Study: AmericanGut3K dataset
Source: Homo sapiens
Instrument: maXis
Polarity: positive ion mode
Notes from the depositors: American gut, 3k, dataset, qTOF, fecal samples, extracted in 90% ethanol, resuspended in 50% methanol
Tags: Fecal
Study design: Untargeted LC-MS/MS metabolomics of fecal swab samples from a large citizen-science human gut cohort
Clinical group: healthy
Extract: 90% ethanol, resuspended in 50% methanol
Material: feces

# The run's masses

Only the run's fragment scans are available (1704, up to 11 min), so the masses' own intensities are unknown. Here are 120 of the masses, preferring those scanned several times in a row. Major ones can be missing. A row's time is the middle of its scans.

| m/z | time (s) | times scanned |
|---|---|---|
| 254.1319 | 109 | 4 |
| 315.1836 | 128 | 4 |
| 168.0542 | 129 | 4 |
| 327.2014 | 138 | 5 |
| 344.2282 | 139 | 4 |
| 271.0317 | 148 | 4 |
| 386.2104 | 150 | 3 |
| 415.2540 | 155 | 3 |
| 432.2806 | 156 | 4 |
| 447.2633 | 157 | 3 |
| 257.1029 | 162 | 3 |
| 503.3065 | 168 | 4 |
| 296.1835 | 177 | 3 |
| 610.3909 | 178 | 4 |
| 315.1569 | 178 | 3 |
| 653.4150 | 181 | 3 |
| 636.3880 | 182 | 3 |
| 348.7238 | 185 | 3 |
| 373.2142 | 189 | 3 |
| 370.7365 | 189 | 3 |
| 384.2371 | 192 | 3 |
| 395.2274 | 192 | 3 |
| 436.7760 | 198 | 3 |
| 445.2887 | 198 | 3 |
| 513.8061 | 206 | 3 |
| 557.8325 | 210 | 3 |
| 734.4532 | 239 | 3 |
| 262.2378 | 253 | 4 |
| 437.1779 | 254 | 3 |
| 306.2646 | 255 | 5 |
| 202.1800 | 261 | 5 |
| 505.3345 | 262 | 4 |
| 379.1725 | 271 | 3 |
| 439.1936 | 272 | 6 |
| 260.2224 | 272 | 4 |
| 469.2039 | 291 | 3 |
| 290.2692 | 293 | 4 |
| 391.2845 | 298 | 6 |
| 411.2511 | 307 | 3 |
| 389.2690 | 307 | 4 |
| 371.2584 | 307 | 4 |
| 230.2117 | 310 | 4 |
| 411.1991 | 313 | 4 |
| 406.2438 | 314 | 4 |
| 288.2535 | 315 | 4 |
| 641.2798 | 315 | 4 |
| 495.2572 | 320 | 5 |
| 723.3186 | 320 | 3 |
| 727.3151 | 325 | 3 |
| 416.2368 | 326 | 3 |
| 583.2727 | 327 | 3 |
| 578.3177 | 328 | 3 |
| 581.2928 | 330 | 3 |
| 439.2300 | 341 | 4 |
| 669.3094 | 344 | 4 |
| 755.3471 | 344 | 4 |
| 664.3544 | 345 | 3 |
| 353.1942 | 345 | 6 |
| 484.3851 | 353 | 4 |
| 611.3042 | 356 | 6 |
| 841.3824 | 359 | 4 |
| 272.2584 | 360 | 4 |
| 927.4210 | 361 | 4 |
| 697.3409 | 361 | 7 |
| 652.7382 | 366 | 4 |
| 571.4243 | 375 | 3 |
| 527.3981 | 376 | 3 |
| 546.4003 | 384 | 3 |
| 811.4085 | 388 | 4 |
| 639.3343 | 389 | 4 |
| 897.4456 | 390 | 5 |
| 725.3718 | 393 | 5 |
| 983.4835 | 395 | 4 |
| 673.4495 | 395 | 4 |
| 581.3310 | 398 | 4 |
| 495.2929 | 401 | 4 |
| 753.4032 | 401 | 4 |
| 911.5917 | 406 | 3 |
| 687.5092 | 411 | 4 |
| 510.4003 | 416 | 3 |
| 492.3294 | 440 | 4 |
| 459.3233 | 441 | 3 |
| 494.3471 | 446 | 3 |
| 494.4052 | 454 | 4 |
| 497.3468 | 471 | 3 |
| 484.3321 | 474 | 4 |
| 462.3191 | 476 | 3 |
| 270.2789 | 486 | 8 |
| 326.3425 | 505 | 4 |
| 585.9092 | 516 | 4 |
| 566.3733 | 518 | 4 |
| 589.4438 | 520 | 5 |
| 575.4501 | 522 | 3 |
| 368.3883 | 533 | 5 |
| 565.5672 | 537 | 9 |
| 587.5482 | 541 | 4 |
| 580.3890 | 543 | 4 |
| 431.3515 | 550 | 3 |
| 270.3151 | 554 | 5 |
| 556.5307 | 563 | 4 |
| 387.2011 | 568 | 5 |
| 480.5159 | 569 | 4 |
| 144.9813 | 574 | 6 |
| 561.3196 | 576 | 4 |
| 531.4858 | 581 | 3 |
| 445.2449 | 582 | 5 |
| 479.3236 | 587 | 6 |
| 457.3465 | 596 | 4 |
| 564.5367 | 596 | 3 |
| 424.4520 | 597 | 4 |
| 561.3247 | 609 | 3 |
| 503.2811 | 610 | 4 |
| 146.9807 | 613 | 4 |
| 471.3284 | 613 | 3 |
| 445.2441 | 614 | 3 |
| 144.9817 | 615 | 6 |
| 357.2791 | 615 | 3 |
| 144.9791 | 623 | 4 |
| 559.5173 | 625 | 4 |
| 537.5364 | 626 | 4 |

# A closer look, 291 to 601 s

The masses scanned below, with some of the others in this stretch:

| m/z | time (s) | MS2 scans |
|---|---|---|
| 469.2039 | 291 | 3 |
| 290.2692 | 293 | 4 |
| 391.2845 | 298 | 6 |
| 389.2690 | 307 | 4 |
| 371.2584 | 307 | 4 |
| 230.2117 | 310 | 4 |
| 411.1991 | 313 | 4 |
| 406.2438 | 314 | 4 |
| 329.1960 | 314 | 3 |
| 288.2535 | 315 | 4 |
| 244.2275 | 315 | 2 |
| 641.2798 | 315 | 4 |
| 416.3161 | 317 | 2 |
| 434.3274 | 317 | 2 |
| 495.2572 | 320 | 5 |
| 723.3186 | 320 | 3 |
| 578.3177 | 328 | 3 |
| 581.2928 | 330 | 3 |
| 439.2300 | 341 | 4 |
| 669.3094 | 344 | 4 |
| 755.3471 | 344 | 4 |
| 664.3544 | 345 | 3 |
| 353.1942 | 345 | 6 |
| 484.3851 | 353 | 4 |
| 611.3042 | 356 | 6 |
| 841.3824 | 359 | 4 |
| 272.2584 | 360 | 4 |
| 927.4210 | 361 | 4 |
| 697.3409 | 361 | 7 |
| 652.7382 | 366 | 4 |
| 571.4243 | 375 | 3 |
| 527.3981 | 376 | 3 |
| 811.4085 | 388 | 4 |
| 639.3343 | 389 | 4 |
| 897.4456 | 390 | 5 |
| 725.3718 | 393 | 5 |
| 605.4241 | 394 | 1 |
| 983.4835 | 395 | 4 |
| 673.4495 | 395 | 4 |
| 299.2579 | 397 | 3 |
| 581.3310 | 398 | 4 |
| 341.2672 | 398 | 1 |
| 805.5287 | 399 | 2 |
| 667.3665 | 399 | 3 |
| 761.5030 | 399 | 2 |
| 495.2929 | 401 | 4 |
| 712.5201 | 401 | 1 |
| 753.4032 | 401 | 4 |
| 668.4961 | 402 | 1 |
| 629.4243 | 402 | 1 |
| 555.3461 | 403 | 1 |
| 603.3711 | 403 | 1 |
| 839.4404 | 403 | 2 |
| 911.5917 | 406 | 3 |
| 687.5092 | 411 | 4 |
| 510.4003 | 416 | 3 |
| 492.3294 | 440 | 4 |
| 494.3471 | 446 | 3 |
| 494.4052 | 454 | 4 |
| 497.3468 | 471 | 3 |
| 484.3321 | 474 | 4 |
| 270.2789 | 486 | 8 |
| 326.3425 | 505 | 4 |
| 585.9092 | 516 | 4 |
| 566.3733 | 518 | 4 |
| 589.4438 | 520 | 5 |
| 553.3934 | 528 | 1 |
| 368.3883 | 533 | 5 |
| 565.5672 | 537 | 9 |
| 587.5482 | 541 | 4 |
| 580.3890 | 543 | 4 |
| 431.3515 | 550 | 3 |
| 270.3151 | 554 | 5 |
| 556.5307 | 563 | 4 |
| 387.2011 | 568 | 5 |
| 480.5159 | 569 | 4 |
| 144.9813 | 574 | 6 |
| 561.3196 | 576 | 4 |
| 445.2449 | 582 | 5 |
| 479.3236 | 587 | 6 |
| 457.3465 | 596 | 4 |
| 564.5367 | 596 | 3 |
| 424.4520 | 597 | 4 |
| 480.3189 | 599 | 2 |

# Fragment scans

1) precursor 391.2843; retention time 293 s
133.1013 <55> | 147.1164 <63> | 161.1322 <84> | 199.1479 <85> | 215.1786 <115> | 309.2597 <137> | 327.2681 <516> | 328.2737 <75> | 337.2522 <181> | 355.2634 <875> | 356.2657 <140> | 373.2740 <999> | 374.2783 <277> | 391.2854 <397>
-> Tentative: 12-Ketolithocholic acid (C24H38O4, [M+H]+), C(C)(CCC(=O)O)C1CCC2C3CCC4CC(O)CCC4(C)C3CC(=O)C12C, or a close isomer. The isomer 3a,7k-chenodeoxy-cholic-acid (CC(CCC(=O)O)C1CCC2C3C(=O)CC4CC(O)CCC4(C)C3CCC12C) fits about as well. Belongs to Steroids and steroid derivatives.

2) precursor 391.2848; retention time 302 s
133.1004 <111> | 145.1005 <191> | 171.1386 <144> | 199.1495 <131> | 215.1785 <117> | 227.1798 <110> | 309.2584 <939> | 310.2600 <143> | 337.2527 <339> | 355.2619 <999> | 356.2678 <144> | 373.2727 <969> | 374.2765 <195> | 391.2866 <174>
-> C24H38O4, [M+H]+: 12-Ketolithocholic acid or an isomer (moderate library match). CC(CCC(=O)O)C1CCC2C3CCC4CC(O)CCC4(C)C3CC(=O)C12C. Class: Lipids and lipid-like molecules > Steroids and steroid derivatives.

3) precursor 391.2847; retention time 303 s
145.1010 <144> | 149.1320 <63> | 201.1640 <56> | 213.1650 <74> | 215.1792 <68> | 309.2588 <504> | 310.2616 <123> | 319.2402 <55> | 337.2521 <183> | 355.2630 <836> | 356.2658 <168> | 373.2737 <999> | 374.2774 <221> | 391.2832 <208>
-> [M+H]+ of 12-Ketolithocholic acid (C24H38O4); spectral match. CC(CCC(=O)O)C1CCC2C3CCC4CC(O)CCC4(C)C3CC(=O)C12C. Compound class: Lipids and lipid-like molecules / Steroids and steroid derivatives.

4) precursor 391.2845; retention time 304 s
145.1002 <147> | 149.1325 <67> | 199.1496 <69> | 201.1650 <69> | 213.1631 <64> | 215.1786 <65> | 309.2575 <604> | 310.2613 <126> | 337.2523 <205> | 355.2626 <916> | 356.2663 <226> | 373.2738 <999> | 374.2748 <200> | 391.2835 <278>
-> [M+H]+ of 12-Ketolithocholic acid (C24H38O4); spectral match. CC(CCC(=O)O)C1CCC2C3CCC4CC(O)CCC4(C)C3CC(=O)C12C Regioisomers cannot be ruled out by MS2. (Steroids and steroid derivatives)

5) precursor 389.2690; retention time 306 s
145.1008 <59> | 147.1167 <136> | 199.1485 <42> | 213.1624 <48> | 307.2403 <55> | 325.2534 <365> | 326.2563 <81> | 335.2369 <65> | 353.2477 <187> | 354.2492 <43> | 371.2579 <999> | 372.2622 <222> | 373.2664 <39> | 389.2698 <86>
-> The ion is C24H37O4+. Likely class: Steroids and steroid derivatives.

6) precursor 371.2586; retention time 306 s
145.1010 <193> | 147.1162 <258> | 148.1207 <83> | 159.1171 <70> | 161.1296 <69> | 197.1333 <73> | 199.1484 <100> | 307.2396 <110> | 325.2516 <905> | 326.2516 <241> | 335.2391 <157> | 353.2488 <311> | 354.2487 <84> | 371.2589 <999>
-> The ion is C24H35O3+. Likely class: Steroids and steroid derivatives. May be an in-source fragment.

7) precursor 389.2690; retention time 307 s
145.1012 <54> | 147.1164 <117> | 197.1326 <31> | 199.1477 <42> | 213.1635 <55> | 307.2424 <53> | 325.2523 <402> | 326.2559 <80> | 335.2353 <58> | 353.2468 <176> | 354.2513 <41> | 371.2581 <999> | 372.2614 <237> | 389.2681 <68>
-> The ion is C24H37O4+. Likely class: Steroids and steroid derivatives.

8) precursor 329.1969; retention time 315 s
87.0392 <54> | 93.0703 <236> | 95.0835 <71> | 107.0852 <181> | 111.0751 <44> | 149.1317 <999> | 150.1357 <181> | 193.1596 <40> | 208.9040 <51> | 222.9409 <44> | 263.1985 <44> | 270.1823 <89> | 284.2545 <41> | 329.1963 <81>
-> C17H29O6+; most likely C17H28O6 as [M+H]+. No structure assigned. This scan alone may not settle the call.

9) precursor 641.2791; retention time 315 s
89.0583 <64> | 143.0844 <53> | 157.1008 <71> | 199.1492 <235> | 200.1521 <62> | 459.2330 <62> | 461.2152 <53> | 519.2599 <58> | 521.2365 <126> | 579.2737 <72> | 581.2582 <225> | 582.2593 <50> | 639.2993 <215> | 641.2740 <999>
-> Neutral losses: C2H4O2 to 581.2582, C6H12O6 to 461.2152. Small ions: 157.1008 C12H13+, 143.0844 C11H11+.

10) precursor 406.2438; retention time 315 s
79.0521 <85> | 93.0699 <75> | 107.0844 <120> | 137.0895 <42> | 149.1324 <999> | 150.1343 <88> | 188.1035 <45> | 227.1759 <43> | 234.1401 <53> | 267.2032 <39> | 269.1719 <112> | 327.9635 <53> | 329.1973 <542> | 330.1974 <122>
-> Ion formula probably C19H36NO8+. This scan alone may not settle the call.

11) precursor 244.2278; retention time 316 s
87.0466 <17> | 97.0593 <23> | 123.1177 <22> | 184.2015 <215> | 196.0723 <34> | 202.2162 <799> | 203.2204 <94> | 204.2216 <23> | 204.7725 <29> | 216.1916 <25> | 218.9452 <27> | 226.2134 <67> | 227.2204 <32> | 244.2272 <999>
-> C14H30NO2+; most likely C14H29NO2 as [M+H]+. No structure assigned. This scan alone may not settle the call.

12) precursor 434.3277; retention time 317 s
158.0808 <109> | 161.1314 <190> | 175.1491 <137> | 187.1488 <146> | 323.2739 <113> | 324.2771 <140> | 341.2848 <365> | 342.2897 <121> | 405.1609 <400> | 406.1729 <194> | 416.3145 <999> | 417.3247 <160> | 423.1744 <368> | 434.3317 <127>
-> Likely Glycolithocholic acid, CC(CCC(=O)NCC(=O)O)C1CCC2C3CCC4CC(O)CCC4(C)C3CCC12C or a close isomer (C26H43NO4, [M+H]+). Likely class: Steroids and steroid derivatives.
Ranked candidates for C26H43NO4 [M+H]+: Glycolithocholic acid, CC(CCC(=O)NCC(=O)O)C1CCC2C3CCC4CC(O)CCC4(C)C3CCC12C, p=25% | something else, p=75%

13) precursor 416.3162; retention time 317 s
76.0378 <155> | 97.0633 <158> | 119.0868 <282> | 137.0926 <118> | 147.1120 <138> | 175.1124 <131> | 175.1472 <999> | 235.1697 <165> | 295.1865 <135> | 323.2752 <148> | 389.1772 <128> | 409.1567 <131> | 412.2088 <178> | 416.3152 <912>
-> The ion is C26H42NO3+. This scan alone may not settle the call.

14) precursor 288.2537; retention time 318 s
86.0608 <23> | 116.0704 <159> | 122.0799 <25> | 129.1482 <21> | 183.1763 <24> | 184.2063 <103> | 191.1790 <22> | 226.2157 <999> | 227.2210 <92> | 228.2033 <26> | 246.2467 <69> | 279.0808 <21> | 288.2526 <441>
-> Ion formula probably C16H34NO3+.

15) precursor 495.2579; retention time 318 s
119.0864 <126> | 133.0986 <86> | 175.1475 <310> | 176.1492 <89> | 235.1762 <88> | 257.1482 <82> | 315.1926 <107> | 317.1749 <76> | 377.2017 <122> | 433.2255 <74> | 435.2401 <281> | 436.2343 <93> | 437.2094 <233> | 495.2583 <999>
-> Ion formula probably C24H40NaO9+. This scan alone may not settle the call.

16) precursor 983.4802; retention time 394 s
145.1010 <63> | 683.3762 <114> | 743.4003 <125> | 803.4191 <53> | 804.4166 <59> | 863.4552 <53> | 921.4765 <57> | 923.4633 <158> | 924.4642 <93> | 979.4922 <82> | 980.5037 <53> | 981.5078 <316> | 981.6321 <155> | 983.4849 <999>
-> Ion formula probably C47H76NaO20+. This scan alone may not settle the call.

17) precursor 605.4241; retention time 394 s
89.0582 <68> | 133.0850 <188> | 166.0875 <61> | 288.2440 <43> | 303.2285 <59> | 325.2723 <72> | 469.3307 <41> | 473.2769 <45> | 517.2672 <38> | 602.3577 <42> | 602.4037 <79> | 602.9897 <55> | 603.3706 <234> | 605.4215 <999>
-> Ion formula probably C30H62NaO10+. This scan alone may not settle the call.

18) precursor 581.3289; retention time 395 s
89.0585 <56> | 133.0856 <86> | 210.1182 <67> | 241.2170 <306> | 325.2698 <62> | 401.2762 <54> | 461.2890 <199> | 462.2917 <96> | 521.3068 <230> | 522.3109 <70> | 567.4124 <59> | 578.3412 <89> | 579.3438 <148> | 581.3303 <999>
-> Ion formula probably C31H49O10+. This scan alone may not settle the call.

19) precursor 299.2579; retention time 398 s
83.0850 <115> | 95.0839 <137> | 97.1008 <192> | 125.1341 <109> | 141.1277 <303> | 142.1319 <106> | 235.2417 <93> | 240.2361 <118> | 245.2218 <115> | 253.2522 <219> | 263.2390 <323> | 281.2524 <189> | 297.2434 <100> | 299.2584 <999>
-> The ion is C18H35O3+. This scan alone may not settle the call.

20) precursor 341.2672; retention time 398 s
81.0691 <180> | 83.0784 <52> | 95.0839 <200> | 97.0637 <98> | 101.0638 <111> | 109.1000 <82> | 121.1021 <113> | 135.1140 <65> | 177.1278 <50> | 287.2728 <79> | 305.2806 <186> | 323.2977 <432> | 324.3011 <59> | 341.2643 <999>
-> Small ions: 81.0691 C6H9+.

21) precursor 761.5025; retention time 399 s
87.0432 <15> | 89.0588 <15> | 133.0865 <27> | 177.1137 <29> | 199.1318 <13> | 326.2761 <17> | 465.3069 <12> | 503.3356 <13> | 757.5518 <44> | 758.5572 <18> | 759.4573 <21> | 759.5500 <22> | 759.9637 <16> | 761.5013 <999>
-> Ion formula probably C40H73O13+. This scan alone may not settle the call.

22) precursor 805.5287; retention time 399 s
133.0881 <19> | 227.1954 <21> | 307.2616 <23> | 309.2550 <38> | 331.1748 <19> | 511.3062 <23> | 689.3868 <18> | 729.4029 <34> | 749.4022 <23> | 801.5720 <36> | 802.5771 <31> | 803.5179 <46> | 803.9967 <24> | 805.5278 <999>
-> Ion formula probably C42H77O14+.

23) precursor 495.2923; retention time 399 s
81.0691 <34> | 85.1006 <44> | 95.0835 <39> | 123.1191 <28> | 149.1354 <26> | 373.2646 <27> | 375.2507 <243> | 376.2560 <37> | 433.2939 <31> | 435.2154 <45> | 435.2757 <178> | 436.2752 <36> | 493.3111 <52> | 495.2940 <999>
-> Ion formula probably C25H44NaO8+. This scan alone may not settle the call.

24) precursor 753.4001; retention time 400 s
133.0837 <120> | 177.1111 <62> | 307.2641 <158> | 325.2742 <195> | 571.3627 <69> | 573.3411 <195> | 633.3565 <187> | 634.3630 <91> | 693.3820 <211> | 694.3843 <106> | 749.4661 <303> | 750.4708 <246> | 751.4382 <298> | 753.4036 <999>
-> Unassigned.

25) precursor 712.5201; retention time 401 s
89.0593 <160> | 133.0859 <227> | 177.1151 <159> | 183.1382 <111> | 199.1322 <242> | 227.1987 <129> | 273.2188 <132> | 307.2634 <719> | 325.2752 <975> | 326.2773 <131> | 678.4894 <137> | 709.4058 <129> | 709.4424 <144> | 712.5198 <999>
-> Ion formula probably C36H74NO12+.

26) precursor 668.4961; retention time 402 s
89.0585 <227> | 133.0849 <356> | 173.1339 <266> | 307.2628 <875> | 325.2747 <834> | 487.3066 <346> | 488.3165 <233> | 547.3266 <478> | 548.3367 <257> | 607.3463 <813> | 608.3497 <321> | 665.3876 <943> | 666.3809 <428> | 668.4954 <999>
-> Ion formula probably C34H70NO11+. This spectrum alone may not be enough to confirm it.

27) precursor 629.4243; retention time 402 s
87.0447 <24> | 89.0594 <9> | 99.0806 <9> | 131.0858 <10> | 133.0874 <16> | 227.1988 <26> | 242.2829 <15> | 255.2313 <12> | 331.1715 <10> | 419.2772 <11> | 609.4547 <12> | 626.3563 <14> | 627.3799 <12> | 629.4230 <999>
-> Ion formula probably C34H61O10+.

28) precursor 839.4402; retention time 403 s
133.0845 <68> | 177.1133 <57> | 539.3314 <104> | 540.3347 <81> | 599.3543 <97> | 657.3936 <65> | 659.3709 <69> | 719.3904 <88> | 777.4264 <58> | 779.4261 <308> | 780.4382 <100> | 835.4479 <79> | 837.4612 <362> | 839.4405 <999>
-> Ion formula probably C41H68NaO16+. This scan alone may not settle the call.

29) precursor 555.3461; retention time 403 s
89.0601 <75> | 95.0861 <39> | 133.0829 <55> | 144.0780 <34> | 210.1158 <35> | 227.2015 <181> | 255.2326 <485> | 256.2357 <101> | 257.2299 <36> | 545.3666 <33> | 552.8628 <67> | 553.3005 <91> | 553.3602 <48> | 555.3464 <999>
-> Small ions: 95.0861 C7H11+, 89.0601 C4H9O2+.

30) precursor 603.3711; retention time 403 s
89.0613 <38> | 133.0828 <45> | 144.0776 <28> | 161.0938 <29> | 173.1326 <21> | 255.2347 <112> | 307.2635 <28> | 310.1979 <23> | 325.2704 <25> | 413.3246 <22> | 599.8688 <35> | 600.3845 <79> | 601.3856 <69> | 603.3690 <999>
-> Ion formula probably C29H56NaO11+. Another ion of the same compound would help confirm this.

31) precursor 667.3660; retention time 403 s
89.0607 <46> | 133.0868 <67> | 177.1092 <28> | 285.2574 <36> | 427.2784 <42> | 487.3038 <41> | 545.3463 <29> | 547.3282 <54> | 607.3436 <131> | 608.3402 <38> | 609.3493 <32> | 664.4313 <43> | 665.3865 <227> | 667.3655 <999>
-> Neutral losses: C2H4O2 to 607.3436, C6H12O6 to 487.3038.

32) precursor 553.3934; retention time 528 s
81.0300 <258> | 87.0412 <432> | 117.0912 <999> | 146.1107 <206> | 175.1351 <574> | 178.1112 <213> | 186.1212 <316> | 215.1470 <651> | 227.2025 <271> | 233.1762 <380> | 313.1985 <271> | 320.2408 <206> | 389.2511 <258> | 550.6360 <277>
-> Small ions: 117.0912 C6H13O2+.

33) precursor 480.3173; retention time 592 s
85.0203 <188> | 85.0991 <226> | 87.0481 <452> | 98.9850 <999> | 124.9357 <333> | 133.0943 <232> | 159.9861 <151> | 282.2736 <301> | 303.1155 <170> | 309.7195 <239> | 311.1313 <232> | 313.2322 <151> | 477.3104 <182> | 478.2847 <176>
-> Ion formula probably C24H48O7P+. What was isolated is the M+1 isotope of that ion.

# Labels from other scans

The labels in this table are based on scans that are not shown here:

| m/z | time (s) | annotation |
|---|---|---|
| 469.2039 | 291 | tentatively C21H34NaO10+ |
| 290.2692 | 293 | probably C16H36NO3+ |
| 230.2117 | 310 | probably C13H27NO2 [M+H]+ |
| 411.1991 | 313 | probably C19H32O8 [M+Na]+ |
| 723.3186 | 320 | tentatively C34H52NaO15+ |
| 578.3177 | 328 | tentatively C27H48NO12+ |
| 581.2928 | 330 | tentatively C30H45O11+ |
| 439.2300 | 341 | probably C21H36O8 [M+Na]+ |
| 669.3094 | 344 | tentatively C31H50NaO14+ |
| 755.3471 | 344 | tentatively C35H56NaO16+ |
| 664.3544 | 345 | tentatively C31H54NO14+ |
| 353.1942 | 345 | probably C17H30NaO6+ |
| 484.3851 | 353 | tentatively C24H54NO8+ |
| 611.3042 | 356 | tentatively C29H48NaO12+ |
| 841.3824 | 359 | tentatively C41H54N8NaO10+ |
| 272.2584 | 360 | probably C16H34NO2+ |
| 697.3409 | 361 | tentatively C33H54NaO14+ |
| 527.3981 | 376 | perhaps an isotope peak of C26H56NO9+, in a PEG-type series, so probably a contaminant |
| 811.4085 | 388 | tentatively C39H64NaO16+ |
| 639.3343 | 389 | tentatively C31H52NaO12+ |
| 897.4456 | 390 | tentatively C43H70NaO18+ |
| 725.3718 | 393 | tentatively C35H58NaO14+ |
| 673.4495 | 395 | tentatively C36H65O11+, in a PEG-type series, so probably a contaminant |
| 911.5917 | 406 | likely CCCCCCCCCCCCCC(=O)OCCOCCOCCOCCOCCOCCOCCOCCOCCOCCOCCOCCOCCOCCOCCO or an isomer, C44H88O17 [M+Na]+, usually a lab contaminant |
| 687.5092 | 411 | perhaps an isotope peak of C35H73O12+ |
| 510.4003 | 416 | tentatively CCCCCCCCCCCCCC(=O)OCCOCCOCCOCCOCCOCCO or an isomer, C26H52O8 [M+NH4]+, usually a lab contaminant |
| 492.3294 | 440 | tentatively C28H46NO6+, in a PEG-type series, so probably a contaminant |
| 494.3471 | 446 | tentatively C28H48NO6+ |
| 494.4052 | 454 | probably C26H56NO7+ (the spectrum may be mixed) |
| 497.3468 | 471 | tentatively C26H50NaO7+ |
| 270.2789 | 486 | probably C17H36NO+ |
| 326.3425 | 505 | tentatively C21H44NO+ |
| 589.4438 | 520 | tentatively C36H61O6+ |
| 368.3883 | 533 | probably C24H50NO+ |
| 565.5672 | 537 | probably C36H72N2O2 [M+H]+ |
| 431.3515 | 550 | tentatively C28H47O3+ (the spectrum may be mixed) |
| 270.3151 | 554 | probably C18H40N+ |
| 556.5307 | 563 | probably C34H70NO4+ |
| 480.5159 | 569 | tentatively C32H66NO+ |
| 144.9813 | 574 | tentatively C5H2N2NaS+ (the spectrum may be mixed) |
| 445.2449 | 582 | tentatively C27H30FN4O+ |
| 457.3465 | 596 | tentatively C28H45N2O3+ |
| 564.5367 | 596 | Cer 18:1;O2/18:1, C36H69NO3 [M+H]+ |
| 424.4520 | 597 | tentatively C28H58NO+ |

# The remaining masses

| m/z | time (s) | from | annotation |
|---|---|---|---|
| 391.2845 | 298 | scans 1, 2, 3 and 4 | putatively 12-Ketolithocholic acid, C24H38O4 [M+H]+ |
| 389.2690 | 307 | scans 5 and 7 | C24H37O4+ |
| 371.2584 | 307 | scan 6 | C24H35O3+ |
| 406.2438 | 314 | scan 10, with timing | probably [M+NH4]+ of the molecule that gives 411.1991 (C19H32O8) |
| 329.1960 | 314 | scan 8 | probably C17H28O6 [M+H]+ |
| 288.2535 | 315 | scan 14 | tentatively C16H34NO3+ |
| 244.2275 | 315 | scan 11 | probably C14H29NO2 [M+H]+ |
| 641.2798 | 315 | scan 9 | no label |
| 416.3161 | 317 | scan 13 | probably C26H42NO3+ |
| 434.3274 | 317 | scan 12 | likely Glycolithocholic acid or an isomer, C26H43NO4 [M+H]+ |
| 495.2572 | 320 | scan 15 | tentatively C24H40NaO9+ |
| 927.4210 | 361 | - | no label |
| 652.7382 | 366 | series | likely an ethoxylated polymer, in a series with steps of C2H4O |
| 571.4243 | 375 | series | likely an ethoxylated polymer, in a series with steps of C2H4O |
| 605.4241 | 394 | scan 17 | tentatively C30H62NaO10+ |
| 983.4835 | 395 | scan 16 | tentatively C47H76NaO20+ |
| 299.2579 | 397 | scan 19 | probably C18H35O3+ |
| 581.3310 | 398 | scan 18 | tentatively C31H49O10+ |
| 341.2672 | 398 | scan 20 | no label |
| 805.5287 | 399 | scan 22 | tentatively C42H77O14+, in a PEG-type series, so probably a contaminant |
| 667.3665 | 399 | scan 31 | no label |
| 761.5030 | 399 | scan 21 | tentatively C40H73O13+, in a PEG-type series, so probably a contaminant |
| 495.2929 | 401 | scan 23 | tentatively C25H44NaO8+ |
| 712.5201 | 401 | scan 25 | tentatively C36H74NO12+ |
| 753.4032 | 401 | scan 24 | no label |
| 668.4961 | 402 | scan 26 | tentatively C34H70NO11+ |
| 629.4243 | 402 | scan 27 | tentatively C34H61O10+, in a PEG-type series, so probably a contaminant |
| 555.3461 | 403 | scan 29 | no label |
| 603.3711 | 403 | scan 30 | tentatively C29H56NaO11+ |
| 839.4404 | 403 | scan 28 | tentatively C41H68NaO16+ |
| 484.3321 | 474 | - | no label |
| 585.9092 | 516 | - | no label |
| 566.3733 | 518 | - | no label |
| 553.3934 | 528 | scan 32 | no label |
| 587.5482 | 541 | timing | probably [M+Na]+ of the molecule that gives 565.5672 (C36H72N2O2) |
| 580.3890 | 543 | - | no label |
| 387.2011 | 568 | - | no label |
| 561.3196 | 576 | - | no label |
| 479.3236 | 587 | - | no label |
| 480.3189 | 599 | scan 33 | perhaps an isotope peak of C24H48O7P+ |

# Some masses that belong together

- At 313 s, 2 masses probably come from one molecule, C19H32O8: 411.1991 [M+Na]+ and 406.2438 [M+NH4]+.
- At 537 s, 2 masses probably come from one molecule, C36H72N2O2: 565.5672 [M+H]+ and 587.5482 [M+Na]+.